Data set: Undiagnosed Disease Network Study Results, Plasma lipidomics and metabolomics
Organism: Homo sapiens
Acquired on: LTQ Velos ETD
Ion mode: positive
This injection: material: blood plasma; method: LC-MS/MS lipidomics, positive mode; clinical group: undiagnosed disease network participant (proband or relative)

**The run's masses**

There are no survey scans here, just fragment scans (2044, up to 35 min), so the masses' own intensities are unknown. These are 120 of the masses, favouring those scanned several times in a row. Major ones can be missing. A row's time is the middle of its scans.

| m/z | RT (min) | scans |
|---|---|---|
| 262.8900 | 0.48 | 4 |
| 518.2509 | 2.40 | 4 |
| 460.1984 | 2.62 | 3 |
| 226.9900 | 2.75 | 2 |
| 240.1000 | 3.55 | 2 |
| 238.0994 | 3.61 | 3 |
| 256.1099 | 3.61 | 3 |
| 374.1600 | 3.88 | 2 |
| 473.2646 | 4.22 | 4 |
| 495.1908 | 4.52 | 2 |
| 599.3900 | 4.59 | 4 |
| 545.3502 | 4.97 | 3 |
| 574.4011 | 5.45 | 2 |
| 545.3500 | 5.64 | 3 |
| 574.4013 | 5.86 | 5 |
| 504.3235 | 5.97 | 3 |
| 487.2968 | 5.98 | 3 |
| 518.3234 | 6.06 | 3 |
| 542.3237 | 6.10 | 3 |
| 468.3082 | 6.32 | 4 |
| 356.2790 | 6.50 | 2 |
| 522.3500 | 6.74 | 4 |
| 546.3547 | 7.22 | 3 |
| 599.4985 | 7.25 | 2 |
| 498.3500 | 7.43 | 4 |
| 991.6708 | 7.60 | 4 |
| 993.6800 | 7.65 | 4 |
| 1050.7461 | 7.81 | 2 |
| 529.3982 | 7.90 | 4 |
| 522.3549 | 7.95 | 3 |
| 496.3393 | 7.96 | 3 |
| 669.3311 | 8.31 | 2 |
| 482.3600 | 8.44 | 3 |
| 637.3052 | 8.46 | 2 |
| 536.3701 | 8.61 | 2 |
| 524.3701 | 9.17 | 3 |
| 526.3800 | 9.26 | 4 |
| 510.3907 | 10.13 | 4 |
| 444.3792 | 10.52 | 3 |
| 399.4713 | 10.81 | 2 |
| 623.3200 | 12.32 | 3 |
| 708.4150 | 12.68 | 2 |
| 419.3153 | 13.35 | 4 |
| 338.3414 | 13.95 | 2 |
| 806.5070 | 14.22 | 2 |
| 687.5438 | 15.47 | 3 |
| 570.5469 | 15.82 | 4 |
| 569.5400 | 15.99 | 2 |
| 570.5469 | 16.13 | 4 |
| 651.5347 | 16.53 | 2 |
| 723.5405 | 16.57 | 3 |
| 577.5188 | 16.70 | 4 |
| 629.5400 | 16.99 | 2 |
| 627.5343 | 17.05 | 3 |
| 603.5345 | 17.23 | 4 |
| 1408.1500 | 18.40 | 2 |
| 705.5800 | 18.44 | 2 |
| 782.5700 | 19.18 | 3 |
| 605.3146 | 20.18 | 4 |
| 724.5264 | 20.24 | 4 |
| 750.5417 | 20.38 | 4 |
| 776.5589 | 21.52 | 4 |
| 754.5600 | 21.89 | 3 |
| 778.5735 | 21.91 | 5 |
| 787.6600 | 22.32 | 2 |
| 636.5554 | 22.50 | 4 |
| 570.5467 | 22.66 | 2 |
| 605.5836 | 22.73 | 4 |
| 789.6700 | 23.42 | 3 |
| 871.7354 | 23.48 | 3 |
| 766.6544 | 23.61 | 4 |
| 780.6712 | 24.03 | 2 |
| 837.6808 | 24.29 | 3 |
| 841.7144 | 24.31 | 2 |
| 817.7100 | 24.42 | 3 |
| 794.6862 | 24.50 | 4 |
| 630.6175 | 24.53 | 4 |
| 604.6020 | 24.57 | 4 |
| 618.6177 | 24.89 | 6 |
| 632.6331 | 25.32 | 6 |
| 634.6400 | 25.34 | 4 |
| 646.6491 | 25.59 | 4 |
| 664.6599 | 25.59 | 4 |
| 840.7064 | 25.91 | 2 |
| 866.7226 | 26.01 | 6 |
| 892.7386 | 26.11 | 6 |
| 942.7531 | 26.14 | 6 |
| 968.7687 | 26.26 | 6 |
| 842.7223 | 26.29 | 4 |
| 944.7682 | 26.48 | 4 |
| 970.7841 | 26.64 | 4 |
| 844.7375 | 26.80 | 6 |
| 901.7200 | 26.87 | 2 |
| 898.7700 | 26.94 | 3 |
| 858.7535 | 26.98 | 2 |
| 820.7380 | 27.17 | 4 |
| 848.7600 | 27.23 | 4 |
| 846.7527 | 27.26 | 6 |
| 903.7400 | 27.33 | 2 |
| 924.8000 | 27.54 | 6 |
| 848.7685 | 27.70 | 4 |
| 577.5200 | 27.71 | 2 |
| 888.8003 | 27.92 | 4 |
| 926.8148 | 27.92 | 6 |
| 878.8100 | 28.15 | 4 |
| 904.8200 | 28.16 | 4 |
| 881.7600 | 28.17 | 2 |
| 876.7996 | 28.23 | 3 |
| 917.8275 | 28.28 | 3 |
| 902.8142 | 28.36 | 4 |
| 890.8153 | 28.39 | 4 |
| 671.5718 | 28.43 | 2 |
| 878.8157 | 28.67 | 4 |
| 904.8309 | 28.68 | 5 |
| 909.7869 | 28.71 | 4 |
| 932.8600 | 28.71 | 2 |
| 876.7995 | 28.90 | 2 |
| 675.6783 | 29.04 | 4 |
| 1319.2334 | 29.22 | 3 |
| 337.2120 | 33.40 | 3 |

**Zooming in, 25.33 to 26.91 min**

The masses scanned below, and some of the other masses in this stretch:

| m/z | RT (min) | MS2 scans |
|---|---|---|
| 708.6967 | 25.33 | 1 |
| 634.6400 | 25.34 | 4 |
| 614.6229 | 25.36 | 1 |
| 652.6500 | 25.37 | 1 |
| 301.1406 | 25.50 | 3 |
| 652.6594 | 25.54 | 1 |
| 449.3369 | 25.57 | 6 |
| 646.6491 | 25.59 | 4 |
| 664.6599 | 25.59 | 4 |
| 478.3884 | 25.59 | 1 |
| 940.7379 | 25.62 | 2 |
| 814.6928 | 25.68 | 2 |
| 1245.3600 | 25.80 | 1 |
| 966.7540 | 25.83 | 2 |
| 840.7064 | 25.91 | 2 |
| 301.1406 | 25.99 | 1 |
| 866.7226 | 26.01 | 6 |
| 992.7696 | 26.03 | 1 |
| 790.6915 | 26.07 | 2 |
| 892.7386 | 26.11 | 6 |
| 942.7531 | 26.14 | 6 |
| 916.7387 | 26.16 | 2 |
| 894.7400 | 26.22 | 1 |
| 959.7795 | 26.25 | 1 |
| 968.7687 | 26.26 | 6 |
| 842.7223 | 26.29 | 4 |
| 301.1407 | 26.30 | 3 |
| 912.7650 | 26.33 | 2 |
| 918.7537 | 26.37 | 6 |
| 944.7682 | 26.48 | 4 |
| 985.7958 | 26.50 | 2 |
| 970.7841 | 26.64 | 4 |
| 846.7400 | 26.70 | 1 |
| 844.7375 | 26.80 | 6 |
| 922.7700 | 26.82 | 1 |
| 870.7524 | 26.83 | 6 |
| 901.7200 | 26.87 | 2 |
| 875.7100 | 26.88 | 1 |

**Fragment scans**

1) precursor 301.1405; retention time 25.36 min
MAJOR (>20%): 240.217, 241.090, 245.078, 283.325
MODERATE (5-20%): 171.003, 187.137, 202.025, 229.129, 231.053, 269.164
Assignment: Tentative composition C16H22NaO4+. Some main peaks are unassigned, so the spectrum may be mixed.

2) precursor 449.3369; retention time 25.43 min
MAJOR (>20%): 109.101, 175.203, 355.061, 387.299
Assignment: Tentative composition C26H45N2O4+.

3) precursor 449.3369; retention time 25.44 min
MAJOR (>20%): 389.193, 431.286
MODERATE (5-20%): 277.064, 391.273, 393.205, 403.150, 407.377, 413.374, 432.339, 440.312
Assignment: Tentative composition C26H45N2O4+. This scan alone may not settle the call. Some main peaks are unassigned, so the spectrum may be mixed.

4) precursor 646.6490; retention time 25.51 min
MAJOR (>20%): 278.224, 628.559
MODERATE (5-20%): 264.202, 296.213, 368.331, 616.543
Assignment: Composition C43H84NO2+; not identified further. This scan alone may not settle the call. Some main peaks are unassigned, so the spectrum may be mixed.

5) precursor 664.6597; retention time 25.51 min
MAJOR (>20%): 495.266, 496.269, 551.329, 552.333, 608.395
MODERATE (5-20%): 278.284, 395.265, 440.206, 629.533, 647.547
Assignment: Tentative composition C43H86NO3+. Some main peaks are unassigned, so the spectrum may be mixed.

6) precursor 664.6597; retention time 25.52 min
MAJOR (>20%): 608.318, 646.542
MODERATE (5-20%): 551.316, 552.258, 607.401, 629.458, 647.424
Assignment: Tentative composition C43H86NO3+. This scan alone may not settle the call. Some main peaks are unassigned, so the spectrum may be mixed.

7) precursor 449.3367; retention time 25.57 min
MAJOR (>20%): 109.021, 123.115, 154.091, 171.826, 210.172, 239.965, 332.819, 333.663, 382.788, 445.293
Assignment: Tentative composition C26H45N2O4+. This scan alone may not settle the call.

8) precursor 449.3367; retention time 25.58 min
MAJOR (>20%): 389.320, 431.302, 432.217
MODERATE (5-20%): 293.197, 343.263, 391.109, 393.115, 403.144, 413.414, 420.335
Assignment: Tentative composition C26H45N2O4+.

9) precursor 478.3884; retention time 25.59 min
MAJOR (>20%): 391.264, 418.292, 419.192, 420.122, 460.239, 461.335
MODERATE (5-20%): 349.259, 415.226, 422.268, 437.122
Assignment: Tentative composition C29H52NO4+. Some main peaks are unassigned, so the spectrum may be mixed.

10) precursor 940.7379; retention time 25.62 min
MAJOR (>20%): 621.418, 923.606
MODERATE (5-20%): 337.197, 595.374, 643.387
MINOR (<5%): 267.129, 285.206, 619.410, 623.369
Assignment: Tentative composition C61H98NO6+.

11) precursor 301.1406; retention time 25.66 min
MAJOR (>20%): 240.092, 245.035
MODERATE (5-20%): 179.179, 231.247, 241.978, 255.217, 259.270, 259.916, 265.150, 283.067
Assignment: Tentative composition C16H22NaO4+. This scan alone may not settle the call. Some main peaks are unassigned, so the spectrum may be mixed.

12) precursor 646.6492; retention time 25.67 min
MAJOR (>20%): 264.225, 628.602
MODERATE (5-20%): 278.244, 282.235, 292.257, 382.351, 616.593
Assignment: Tentative composition C43H84NO2+. This scan alone may not settle the call. Some main peaks are unassigned, so the spectrum may be mixed.

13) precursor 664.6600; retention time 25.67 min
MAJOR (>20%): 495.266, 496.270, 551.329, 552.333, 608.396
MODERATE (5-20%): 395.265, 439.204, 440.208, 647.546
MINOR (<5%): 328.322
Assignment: Tentative composition C43H86NO3+. Some main peaks are unassigned, so the spectrum may be mixed.

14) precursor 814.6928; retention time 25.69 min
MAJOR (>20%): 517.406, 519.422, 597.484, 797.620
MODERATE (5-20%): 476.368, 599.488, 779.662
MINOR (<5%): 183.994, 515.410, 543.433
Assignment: Composition C51H92NO6+; not identified further. This scan alone may not settle the call. Some main peaks are unassigned, so the spectrum may be mixed.

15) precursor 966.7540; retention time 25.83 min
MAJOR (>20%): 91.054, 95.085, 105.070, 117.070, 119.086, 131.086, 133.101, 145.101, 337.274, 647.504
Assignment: triacylglycerol; TG 60:13; C63H96O6; [M+NH4]+.
Peak formulas, by exact mass: m/z 647.504 C43H67O4+; m/z 337.274 C21H37O3+; m/z 145.101 C11H13+; m/z 133.101 C10H13+; m/z 131.086 C10H11+; m/z 119.086 C9H11+; m/z 117.070 C9H9+; m/z 105.070 C8H9+; m/z 95.085 C7H11+; m/z 91.054 C7H7+

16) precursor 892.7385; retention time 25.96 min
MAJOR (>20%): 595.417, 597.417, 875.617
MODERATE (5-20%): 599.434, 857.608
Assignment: Tentative composition C57H98NO6+. This scan alone may not settle the call. Some main peaks are unassigned, so the spectrum may be mixed.

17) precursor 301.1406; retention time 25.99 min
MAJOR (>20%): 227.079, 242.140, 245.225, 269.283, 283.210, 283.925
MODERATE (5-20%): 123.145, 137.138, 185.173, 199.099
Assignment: Composition C16H22NaO4+; not identified further. This ion alone may not settle the call. Some main peaks are unassigned, so the spectrum may be mixed.

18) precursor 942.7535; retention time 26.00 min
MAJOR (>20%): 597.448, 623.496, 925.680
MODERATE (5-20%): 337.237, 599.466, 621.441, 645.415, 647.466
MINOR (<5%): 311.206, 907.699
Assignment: Tentative composition C61H100NO6+.

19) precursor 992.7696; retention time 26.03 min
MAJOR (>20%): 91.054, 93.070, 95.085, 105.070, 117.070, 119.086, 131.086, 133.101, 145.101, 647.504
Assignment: triacylglycerol; TG 62:14; C65H98O6; [M+NH4]+. Sum composition; the individual chains are not resolved.
Peak formulas, by exact mass: m/z 647.504 C43H67O4+; m/z 145.101 C11H13+; m/z 133.101 C10H13+; m/z 131.086 C10H11+; m/z 119.086 C9H11+; m/z 117.070 C9H9+; m/z 105.070 C8H9+; m/z 95.085 C7H11+; m/z 93.070 C7H9+; m/z 91.054 C7H7+

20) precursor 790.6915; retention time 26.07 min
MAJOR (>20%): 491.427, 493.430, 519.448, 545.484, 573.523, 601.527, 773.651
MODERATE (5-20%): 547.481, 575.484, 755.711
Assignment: Composition C49H92NO6+; not identified further.

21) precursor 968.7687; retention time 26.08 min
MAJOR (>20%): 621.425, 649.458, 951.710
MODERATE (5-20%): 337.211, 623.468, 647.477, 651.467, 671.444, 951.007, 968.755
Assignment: Tentative composition C63H102NO6+. Some main peaks are unassigned, so the spectrum may be mixed.

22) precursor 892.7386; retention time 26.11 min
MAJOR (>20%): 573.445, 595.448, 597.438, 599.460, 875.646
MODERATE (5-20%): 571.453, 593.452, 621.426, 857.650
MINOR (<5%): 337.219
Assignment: Composition C57H98NO6+; not identified further. This scan alone may not settle the call. Some main peaks are unassigned, so the spectrum may be mixed.

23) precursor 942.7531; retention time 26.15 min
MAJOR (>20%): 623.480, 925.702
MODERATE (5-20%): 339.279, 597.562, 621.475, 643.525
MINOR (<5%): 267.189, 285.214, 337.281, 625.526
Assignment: Tentative composition C61H100NO6+. This scan alone may not settle the call.

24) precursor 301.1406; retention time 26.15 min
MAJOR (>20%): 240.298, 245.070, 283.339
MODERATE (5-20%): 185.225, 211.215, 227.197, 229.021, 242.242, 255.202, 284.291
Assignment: Tentative composition C16H22NaO4+. This scan alone may not settle the call. Some main peaks are unassigned, so the spectrum may be mixed.

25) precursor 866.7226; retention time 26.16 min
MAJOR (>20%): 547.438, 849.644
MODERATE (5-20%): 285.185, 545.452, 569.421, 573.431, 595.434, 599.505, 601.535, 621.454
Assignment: Tentative composition C55H96NO6+. Class: Glycerolipids.
Peak formulas, by exact mass: m/z 601.535 C43H69O+; m/z 599.505 C39H67O4+; m/z 569.421 C36H57O5+; m/z 547.438 C37H57NO2+•; m/z 285.185 C19H25O2+

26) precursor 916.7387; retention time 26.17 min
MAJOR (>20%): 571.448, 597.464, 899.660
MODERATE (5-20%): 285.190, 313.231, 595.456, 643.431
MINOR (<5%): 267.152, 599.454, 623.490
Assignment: Tentative composition C59H98NO6+.

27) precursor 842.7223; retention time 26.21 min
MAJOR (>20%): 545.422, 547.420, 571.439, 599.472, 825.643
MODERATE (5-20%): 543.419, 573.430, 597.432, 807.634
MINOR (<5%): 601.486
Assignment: Composition C53H96NO6+; not identified further. This scan alone may not settle the call.

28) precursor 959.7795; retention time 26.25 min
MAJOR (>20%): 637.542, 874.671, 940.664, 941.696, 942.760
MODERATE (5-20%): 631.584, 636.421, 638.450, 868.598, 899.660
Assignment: Tentative composition C61H103N2O6+. This ion alone may not settle the call.

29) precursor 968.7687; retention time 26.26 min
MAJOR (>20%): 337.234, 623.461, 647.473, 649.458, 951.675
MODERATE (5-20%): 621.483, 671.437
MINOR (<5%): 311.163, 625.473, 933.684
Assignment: Tentative composition C63H102NO6+. This scan alone may not settle the call.

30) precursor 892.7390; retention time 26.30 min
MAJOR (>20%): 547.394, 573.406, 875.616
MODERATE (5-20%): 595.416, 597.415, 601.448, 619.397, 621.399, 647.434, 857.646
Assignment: Composition C57H98NO6+; not identified further. This scan alone may not settle the call. Some main peaks are unassigned, so the spectrum may be mixed.

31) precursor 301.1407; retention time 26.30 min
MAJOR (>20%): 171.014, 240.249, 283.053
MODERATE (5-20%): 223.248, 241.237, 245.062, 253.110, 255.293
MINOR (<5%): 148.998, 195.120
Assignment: Tentative composition C16H22NaO4+. This scan alone may not settle the call. Some main peaks are unassigned, so the spectrum may be mixed.

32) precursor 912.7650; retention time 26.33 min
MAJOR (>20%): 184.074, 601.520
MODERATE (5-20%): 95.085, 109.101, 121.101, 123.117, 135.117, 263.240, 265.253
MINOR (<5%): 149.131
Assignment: By mass alone: 135.117 C10H15+, 123.117 C9H15+, 109.101 C8H13+, 95.085 C7H11+.

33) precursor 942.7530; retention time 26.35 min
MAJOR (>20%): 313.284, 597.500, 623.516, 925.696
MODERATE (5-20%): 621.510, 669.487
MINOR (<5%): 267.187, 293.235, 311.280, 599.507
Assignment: Tentative composition C61H100NO6+.

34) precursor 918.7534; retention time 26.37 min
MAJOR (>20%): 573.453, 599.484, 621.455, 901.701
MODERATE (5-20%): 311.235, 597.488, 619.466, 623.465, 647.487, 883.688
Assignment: Likely formula C59H96O6 ([M+NH4]+, ion C59H100NO6+). Class: Glycerolipids.
Peak formulas, by exact mass: m/z 599.484 C42H63O2+; m/z 597.488 C39H65O4+; m/z 573.453 C36H61O5+

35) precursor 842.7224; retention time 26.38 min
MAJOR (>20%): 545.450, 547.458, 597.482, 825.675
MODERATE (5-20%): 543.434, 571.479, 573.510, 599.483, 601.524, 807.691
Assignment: Tentative composition C53H96NO6+. Some main peaks are unassigned, so the spectrum may be mixed.

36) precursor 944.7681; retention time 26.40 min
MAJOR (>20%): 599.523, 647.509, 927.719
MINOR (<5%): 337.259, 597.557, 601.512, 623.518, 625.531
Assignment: Composition C61H102NO6+; not identified further.

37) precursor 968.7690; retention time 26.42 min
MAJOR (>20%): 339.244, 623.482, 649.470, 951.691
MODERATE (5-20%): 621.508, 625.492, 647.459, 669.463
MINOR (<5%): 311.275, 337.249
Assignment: Tentative composition C63H102NO6+. Class: Glycerolipids.
Peak formulas, by exact mass: m/z 649.470 C41H63NO5+•; m/z 623.482 C44H63O2+; m/z 621.508 C38H69O6+

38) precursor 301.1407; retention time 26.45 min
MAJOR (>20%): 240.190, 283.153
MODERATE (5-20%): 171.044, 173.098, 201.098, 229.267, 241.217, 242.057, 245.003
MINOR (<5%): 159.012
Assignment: Tentative composition C16H22NaO4+. This scan alone may not settle the call. Some main peaks are unassigned, so the spectrum may be mixed.

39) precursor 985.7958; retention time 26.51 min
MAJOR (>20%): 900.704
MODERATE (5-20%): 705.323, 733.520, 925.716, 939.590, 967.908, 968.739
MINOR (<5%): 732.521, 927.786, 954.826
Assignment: Tentative composition C63H105N2O6+. This ion alone may not settle the call.

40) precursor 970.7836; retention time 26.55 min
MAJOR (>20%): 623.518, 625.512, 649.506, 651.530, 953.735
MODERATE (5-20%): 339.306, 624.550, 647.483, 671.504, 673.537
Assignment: Composition C63H104NO6+; not identified further.

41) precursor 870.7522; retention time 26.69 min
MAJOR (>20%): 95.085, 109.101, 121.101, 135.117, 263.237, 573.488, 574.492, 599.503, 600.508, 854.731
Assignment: [M+NH4]+ of TG 52:5, C55H96O6 (rule-based lipid annotation).
Peak formulas, by exact mass: m/z 599.503 C39H67O4+; m/z 573.488 C37H65O4+; m/z 263.237 C18H31O+; m/z 135.117 C10H15+; m/z 121.101 C9H13+; m/z 109.101 C8H13+; m/z 95.085 C7H11+

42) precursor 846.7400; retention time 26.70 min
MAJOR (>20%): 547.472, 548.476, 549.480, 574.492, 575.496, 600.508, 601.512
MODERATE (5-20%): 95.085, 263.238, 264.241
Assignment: By mass alone: 95.085 C7H11+.

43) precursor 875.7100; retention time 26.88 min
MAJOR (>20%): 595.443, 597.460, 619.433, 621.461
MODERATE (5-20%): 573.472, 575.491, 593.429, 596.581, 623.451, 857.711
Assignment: Appears at about the same time as scan 41, and together they fit one molecule, C55H96O6, as [M+NH4]+ there and [M+Na]+ here. So this ion is probably C55H96NaO6+.

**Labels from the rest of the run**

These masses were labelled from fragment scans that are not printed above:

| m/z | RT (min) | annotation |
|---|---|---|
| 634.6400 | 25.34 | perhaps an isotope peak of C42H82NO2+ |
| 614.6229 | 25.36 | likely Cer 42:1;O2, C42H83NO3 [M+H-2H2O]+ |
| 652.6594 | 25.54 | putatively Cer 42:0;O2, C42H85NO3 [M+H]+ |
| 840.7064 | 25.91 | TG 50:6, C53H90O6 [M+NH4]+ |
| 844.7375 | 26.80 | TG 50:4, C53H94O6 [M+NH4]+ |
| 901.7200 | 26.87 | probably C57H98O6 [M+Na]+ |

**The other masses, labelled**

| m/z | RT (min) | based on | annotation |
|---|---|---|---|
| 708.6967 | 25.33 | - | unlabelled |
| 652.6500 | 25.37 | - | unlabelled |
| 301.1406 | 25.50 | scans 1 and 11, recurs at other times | tentatively C16H22NaO4+ (the spectrum may be mixed) (perhaps background, or a peak's tail) |
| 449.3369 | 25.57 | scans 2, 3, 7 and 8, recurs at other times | tentatively C26H45N2O4+ (perhaps background, or a peak's tail) |
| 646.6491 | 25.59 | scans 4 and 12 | probably C43H84NO2+ (the spectrum may be mixed) |
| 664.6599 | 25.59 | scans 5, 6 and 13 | tentatively C43H86NO3+ (the spectrum may be mixed) |
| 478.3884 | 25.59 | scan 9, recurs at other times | tentatively C29H52NO4+ (the spectrum may be mixed) (perhaps background, or a peak's tail) |
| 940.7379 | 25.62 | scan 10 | tentatively C61H98NO6+ |
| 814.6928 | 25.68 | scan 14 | probably C51H92NO6+ (the spectrum may be mixed) |
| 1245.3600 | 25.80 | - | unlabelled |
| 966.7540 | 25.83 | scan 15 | TG 60:13, C63H96O6 [M+NH4]+ |
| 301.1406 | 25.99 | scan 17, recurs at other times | probably C16H22NaO4+ (the spectrum may be mixed) (perhaps background, or a peak's tail) |
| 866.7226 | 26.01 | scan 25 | tentatively C55H96NO6+ |
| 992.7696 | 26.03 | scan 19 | TG 62:14, C65H98O6 [M+NH4]+ |
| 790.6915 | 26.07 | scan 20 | probably C49H92NO6+ |
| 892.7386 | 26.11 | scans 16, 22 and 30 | tentatively C57H98NO6+ (the spectrum may be mixed) |
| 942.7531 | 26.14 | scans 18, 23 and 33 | tentatively C61H100NO6+ |
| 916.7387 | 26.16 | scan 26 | tentatively C59H98NO6+ |
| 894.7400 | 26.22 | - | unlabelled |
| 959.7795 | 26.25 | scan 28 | tentatively C61H103N2O6+ |
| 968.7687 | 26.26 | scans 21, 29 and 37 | tentatively C63H102NO6+ (the spectrum may be mixed) |
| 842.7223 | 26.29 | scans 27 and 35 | probably C53H96NO6+ |
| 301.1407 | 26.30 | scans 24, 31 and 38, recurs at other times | tentatively C16H22NaO4+ (the spectrum may be mixed) (perhaps background, or a peak's tail) |
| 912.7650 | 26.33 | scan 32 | unlabelled |
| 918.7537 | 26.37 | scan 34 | probably C59H96O6 [M+NH4]+ |
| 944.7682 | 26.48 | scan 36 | probably C61H102NO6+ |
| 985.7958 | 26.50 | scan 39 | tentatively C63H105N2O6+ |
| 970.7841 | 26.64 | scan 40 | probably C63H104NO6+ |
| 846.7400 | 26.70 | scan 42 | unlabelled |
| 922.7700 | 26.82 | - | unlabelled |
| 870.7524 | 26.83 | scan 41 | TG 52:5, C55H96O6 [M+NH4]+ |
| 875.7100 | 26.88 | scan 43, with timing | probably [M+Na]+ of the molecule that gives 870.7524 (TG 52:5) |

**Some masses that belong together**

- At 26.83 min, 2 masses probably come from one molecule, TG 52:5 (C55H96O6): 870.7524 [M+NH4]+ and 875.7100 [M+Na]+.